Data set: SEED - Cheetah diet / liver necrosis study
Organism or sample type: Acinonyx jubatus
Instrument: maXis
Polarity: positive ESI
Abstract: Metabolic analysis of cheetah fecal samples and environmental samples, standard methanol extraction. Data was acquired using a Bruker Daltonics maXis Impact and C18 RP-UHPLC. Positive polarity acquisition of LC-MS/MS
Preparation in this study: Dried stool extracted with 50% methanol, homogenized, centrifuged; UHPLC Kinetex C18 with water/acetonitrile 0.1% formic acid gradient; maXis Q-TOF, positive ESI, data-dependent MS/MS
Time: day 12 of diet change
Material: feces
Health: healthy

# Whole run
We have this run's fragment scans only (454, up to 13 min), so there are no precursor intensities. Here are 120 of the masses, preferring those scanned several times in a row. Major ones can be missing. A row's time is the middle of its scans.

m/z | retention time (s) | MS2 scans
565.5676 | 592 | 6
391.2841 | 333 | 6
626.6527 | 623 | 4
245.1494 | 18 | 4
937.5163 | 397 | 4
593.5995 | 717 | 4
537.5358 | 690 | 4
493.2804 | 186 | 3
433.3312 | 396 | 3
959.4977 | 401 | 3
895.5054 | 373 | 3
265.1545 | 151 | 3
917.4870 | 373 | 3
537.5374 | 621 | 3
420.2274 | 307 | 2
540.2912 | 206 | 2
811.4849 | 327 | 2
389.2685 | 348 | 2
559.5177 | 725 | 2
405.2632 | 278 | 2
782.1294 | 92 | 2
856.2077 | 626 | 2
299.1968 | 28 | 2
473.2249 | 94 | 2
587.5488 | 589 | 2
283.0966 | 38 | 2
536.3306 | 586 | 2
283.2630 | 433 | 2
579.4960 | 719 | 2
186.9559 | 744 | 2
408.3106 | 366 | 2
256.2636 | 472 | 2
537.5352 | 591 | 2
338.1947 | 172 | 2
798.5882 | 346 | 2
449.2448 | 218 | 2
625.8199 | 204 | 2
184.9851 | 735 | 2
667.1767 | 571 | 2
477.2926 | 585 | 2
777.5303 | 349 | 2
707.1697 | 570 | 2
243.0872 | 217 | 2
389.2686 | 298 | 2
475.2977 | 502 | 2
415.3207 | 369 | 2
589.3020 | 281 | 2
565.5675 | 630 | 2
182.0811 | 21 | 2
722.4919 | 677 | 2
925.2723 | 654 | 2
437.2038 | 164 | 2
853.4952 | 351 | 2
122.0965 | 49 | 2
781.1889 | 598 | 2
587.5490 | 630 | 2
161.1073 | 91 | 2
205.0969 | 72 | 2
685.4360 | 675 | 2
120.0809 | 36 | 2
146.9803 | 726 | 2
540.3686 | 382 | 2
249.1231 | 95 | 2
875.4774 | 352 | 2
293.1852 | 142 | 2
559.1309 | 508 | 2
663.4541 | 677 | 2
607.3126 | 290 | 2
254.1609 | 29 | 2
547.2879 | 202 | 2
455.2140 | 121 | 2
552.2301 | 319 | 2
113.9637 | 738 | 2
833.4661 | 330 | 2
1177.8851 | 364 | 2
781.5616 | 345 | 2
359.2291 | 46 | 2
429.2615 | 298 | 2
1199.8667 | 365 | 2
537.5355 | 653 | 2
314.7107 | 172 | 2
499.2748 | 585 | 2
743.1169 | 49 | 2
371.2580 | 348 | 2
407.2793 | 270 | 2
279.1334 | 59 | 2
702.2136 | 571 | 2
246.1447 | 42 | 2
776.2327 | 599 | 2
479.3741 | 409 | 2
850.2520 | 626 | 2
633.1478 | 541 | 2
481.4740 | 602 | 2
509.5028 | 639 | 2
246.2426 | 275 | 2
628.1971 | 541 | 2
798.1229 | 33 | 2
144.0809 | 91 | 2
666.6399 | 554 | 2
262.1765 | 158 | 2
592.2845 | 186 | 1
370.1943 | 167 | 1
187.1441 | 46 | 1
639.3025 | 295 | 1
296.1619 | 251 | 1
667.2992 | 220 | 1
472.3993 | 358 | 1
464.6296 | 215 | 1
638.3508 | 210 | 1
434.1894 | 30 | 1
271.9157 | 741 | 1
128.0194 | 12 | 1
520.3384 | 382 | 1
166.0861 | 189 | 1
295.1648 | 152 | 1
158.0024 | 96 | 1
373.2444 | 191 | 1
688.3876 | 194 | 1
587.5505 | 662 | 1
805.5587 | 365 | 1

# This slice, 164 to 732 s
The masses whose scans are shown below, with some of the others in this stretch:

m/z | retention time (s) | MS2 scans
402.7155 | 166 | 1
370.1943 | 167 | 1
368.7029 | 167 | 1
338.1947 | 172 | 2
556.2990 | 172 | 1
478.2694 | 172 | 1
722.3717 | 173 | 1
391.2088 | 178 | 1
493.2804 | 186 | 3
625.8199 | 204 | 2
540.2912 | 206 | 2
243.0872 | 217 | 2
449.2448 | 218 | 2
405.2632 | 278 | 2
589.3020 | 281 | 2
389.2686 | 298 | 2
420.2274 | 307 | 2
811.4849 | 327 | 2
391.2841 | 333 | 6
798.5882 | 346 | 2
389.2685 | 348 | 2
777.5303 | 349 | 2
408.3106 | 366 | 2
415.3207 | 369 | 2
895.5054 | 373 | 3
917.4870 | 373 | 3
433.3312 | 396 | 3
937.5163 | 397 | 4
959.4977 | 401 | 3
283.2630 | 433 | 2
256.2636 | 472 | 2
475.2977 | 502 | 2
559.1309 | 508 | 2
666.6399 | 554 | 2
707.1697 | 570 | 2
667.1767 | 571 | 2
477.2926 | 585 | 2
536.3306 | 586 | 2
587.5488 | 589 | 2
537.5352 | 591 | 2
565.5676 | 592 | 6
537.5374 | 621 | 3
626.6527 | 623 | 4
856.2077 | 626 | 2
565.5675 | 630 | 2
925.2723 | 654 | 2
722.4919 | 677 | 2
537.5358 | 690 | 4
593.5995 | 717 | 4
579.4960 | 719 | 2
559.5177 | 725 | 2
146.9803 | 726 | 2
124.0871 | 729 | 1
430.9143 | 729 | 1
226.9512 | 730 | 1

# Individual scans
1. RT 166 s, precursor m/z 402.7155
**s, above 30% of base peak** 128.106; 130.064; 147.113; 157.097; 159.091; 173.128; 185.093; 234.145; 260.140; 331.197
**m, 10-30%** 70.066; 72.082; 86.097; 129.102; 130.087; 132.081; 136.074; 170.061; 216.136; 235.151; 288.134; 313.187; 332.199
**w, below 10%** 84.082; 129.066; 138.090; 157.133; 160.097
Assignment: Small ions: 173.128 C8H17N2O2+, 160.097 C7H14NO3+, 147.113 C6H15N2O2+, 132.081 C9H10N+, 130.064 C9H8N+, 129.102 C6H13N2O+, 129.066 C5H9N2O2+, 86.097 C5H12N+. Commonly read as 130.064 (indole methylene), though other structures fit.

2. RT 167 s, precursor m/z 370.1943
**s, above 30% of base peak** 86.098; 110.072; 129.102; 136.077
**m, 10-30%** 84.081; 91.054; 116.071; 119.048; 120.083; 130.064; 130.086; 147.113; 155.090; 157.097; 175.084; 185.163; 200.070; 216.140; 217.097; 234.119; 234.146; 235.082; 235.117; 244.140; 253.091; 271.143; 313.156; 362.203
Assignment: Small ions: 157.097 C7H13N2O2+, 147.113 C6H15N2O2+, 116.071 C5H10NO2+, 91.054 C7H7+, 84.081 C5H10N+. Commonly read as 91.054 (benzyl or tropylium), 84.081 (lysine or pipecolate immonium), though other structures fit.

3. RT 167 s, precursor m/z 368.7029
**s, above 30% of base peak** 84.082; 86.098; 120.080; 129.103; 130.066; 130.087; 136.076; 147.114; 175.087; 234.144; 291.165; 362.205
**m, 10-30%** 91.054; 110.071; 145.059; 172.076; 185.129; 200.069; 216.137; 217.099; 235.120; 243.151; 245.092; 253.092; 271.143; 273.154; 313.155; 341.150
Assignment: Small ions: 136.076 C8H10NO+, 130.087 C6H12NO2+, 130.066 C9H8N+, 129.103 C6H13N2O+, 120.080 C8H10N+, 110.071 C5H8N3+, 91.054 C7H7+. Commonly read as 136.076 (tyrosine immonium), 130.066 (indole methylene), 120.080 (phenylalanine immonium), though other structures fit.

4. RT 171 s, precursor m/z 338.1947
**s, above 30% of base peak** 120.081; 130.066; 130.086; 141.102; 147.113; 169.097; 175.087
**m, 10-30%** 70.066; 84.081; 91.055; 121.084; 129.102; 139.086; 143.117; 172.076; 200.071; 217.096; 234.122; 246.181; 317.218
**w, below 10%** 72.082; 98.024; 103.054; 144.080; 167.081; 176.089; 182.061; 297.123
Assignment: Small ions: 147.113 C6H15N2O2+, 141.102 C7H13N2O+, 139.086 C7H11N2O+, 130.066 C9H8N+, 129.102 C6H13N2O+, 120.081 C8H10N+, 103.054 C8H7+, 98.024 C4H4NO2+, 84.081 C5H10N+. Commonly read as 130.066 (indole methylene), 120.081 (phenylalanine immonium), 84.081 (lysine or pipecolate immonium), though other structures fit.

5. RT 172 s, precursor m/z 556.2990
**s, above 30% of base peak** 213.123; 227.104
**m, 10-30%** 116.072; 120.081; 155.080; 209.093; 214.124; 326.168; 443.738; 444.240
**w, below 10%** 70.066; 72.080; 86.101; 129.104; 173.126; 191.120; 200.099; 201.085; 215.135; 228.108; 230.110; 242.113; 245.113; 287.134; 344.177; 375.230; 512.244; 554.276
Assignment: Ion C25H42N5O9+, likely [M+H]+ of C25H41N5O9; structure open. A better scan would help confirm this.
Assigned peaks: m/z 120.081 C8H10N+; m/z 155.080 C5H9N5O+•; m/z 209.093 C10H13N2O3+; m/z 213.123 C10H17N2O3+; m/z 242.113 C10H16N3O4+; m/z 245.113 C10H17N2O5+; m/z 326.168 C10H24N5O7+; m/z 344.177 C10H26N5O8+
Chance of each structure for C25H41N5O9 [M+H]+: CC(=O)NC(C(=O)NC(C(=O)NC(C(=O)N1CCCC1C(=O)N1CCCC1C(=O)O)C(C)C)C(C)O)C(C)O (in silico): 0.17; not listed: 0.83

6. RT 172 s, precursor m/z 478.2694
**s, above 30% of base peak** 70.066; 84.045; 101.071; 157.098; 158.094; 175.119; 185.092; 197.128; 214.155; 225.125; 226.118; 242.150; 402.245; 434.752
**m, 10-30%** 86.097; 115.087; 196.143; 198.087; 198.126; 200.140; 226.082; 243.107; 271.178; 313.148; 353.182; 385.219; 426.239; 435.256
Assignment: Best ion formula, uncertain: C28H36N3O4+. Another ion of the same compound would help confirm this.
Assigned peaks: m/z 70.066 C4H8N+; m/z 84.045 C4H6NO+; m/z 101.071 C4H9N2O+; m/z 115.087 C5H11N2O+; m/z 157.098 C7H13N2O2+; m/z 185.092 C8H13N2O3+; m/z 197.128 C10H17N2O2+; m/z 198.087 C8H12N3O3+; m/z 200.140 C9H18N3O2+; m/z 214.155 C10H20N3O2+; m/z 225.125 C14H15N3+•; m/z 226.082 C9H12N3O4+; m/z 226.118 C10H16N3O3+; m/z 242.150 C11H20N3O3+; m/z 426.239 C24H32N3O4+ (C4H4 lost)

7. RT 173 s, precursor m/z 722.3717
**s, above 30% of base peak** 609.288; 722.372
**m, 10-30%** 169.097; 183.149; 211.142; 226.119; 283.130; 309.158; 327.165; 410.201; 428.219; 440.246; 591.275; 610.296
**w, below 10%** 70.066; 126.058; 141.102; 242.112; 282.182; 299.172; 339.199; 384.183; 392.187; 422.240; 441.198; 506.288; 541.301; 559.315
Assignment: Ion C33H52N7O11+, likely [M+H]+ of C33H51N7O11; structure open.
Assigned peaks: m/z 70.066 C4H8N+; m/z 141.102 C7H13N2O+; m/z 169.097 C8H13N2O2+; m/z 183.149 C10H19N2O+; m/z 211.142 C9H17N5O+•; m/z 226.119 C10H16N3O3+; m/z 242.112 C8H14N6O3+•; m/z 283.130 C14H15N6O+; m/z 299.172 C13H23N4O4+; m/z 339.199 C11H27N6O6+; m/z 410.201 C17H32NO10+; m/z 440.246 C15H34N7O8+; m/z 441.198 C19H29N4O8+; m/z 591.275 C27H39N6O9+ (C6H13NO2 lost); m/z 609.288 C27H41N6O10+ (C6H11NO lost); m/z 722.372 precursor

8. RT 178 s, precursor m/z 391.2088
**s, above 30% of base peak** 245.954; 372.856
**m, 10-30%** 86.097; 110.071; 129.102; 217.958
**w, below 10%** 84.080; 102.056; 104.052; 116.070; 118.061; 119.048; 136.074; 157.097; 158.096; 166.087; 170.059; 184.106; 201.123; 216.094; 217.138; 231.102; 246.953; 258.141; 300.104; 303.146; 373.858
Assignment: Small ions: 157.097 C7H13N2O2+, 129.102 C6H13N2O+, 110.071 C5H8N3+, 84.080 C5H10N+.

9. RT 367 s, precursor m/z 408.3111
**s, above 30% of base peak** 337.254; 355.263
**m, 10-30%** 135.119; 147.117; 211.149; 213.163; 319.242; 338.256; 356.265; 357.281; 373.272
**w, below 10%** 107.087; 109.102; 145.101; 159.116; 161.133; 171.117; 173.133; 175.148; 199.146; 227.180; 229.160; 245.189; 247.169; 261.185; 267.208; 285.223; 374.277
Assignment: Tentatively 7alpha-hydroxy-3-oxo-5beta-cholan-24-oate, CC(CCC(=O)O)C1CCC2C3C(O)CC4CC(=O)CCC4(C)C3CCC12C or a related isomer (C24H38O4, [M+NH4]+). Class: Steroids and steroid derivatives.
Assigned peaks: m/z 109.102 C8H13+; m/z 145.101 C11H13+; m/z 147.117 C11H15+; m/z 161.133 C12H17+; m/z 171.117 C13H15+; m/z 173.133 C13H17+; m/z 175.148 C13H19+; m/z 211.149 C16H19+; m/z 213.163 C16H21+; m/z 245.189 C17H25O+ (C7H17NO3 lost); m/z 247.169 C16H23O2+ (C8H19NO2 lost); m/z 261.185 C17H25O2+ (C7H17NO2 lost); m/z 319.242 C24H31+; m/z 337.254 C24H33O+; m/z 355.263 C24H35O2+ (2 H2O + NH3 lost); m/z 373.272 C24H37O3+ (H2O + NH3 lost)
Chance of each structure for C24H38O4 [M+NH4]+: 7alpha-hydroxy-3-oxo-5beta-cholan-24-oate, CC(CCC(=O)O)C1CCC2C3C(O)CC4CC(=O)CCC4(C)C3CCC12C: 0.41; 12alpha-hydroxy-3-oxo-5beta-cholan-24-oate, CC(CCC(=O)O)C1CCC2C3CCC4CC(=O)CCC4(C)C3CC(O)C12C: 0.24; 3beta-Hydroxy-11-oxo-5beta-cholan-24-oic Acid, CC(CCC(=O)O)C1CCC2C3CCC4CC(O)CCC4(C)C3C(=O)CC12C: 0.06; CC(CCC(=O)O)C1CCC2C3CC(=O)C4CC(O)CCC4(C)C3CCC12C: 0.05; not listed: 0.24

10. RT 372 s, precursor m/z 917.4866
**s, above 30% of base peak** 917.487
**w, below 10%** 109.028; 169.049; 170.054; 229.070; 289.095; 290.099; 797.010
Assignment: Ion C47H74NaO16+, likely [M+Na]+ of C47H74O16; structure open. Another ion of the same compound would help confirm this.
Assigned peaks: m/z 109.028 C6H5O2+; m/z 169.049 C8H9O4+; m/z 229.070 C10H13O6+; m/z 290.099 C12H18O8+•; m/z 917.487 precursor

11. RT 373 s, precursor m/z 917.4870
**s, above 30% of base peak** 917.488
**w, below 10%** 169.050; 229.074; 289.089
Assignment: Ion C47H74NaO16+, likely [M+Na]+ of C47H74O16; structure open. Another ion of the same compound would help confirm this.
Assigned peaks: m/z 169.050 C8H9O4+; m/z 289.089 C10H18NaO8+; m/z 917.488 precursor

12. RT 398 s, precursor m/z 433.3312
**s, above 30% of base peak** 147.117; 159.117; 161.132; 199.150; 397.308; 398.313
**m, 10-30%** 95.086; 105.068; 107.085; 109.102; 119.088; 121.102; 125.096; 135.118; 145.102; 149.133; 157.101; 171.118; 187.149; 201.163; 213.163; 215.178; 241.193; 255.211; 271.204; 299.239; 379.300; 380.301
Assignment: The ion is C27H45O4+. A better scan would help confirm this.

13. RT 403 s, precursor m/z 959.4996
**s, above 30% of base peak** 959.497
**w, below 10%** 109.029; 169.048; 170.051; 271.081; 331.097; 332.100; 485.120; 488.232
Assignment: Ion C49H76NaO17+, likely [M+Na]+ of C49H76O17; structure open. Another ion of the same compound would help confirm this.
Assigned peaks: m/z 109.029 C6H5O2+; m/z 169.048 C6H10NaO4+; m/z 271.081 C12H15O7+; m/z 331.097 C21H15O4+; m/z 959.497 precursor

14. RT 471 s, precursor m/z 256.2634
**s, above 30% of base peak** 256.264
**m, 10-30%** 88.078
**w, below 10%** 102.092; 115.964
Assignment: Ion C16H34NO+, likely [M+H]+ of C16H33NO; structure open.

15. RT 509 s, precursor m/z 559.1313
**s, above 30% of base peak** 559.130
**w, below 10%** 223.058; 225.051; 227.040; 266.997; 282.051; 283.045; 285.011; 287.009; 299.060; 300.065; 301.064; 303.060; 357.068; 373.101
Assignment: Reads as siloxane background ion. A better scan would help confirm this.

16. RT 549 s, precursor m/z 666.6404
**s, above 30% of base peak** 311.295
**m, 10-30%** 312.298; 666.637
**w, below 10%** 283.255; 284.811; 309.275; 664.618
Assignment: Ranked ion formulas (unconfirmed): C42H84NO4+, score 0.45.

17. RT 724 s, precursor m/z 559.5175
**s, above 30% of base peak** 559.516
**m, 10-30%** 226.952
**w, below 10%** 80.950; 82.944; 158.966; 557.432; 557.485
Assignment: Reads as inorganic or metal-containing ion.

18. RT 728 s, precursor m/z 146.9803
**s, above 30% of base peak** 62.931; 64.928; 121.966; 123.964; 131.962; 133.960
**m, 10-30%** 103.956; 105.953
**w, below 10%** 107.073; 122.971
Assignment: Reads as inorganic or metal-containing ion.

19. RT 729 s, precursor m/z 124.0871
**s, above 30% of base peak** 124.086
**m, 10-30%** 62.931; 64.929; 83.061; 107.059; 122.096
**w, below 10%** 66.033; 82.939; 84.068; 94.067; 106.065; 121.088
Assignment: The ion is C6H10N3+.

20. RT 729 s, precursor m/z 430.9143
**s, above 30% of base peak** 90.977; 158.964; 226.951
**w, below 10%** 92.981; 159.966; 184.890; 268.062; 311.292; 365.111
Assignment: Reads as salt cluster ion.

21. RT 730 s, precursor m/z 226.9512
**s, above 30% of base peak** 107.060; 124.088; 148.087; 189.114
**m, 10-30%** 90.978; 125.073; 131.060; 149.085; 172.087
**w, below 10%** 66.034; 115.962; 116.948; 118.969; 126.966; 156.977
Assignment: Reads as salt cluster ion. A better scan would help confirm this.

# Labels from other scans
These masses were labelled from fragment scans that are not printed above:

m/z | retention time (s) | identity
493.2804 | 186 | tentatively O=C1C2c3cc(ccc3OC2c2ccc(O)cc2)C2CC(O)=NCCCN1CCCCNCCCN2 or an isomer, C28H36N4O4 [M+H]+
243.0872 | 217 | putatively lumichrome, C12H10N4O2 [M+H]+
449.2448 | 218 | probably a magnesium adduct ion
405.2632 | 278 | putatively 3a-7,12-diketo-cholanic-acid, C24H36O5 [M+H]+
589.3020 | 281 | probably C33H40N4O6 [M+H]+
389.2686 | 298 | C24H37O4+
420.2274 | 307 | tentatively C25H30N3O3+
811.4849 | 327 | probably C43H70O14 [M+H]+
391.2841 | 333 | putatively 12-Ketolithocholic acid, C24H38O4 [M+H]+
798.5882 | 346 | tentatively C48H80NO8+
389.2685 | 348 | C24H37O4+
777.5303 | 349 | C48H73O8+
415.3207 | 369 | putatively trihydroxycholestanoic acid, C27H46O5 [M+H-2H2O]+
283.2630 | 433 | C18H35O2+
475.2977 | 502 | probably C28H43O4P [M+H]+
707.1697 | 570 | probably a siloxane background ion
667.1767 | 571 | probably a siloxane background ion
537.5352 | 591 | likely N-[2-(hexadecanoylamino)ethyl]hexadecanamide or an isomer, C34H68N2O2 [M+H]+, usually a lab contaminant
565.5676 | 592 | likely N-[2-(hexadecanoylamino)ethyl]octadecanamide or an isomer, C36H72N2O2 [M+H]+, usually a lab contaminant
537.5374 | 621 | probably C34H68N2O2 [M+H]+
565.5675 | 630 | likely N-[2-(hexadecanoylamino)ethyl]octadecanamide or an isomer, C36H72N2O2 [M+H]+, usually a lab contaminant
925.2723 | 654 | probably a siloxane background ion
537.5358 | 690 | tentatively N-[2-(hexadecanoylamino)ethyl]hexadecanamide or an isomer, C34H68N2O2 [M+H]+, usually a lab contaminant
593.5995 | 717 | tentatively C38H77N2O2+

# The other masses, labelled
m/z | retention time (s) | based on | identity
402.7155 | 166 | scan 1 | unknown
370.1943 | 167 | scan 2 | unknown
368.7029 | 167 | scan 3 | unknown
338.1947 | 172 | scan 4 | unknown
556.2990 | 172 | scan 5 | probably C25H41N5O9 [M+H]+
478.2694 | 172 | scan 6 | tentatively C28H36N3O4+
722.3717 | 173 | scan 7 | probably C33H51N7O11 [M+H]+
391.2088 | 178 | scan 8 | unknown
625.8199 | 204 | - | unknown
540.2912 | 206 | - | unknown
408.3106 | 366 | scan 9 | tentatively 7alpha-hydroxy-3-oxo-5beta-cholan-24-oate or an isomer, C24H38O4 [M+NH4]+
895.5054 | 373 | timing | probably [M+H]+ of the molecule that gives 917.4870 (C47H74O16)
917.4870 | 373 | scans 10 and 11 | probably C47H74O16 [M+Na]+
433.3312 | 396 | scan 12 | probably C27H45O4+
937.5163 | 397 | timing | probably [M+H]+ of the molecule that gives 959.4977 (C49H76O17)
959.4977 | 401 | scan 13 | probably C49H76O17 [M+Na]+
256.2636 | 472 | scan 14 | probably C16H33NO [M+H]+
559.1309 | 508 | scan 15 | probably a siloxane background ion
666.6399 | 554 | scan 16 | unknown
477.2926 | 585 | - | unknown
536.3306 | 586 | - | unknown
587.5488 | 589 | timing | probably [M+Na]+ of the molecule that gives 565.5676 (likely N-[2-(hexadecanoylamino)ethyl]octadecanamide or an isomer), usually a lab contaminant
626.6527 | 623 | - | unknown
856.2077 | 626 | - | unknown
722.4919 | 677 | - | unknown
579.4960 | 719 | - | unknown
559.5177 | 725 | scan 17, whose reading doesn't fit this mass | unknown
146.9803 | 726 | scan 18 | probably an inorganic or metal-containing ion
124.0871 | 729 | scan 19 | probably C6H10N3+
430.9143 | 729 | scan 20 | probably a salt cluster ion
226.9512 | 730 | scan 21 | probably a salt cluster ion

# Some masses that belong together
- At 373 s, 2 masses probably come from one molecule, C47H74O16: 917.4870 [M+Na]+ and 895.5054 [M+H]+.
- At 401 s, 2 masses probably come from one molecule, C49H76O17: 959.4977 [M+Na]+ and 937.5163 [M+H]+.
- At 592 s, 2 masses probably come from one molecule, likely N-[2-(hexadecanoylamino)ethyl]octadecanamide or an isomer (C36H72N2O2), usually a lab contaminant: 565.5676 [M+H]+ and 587.5488 [M+Na]+.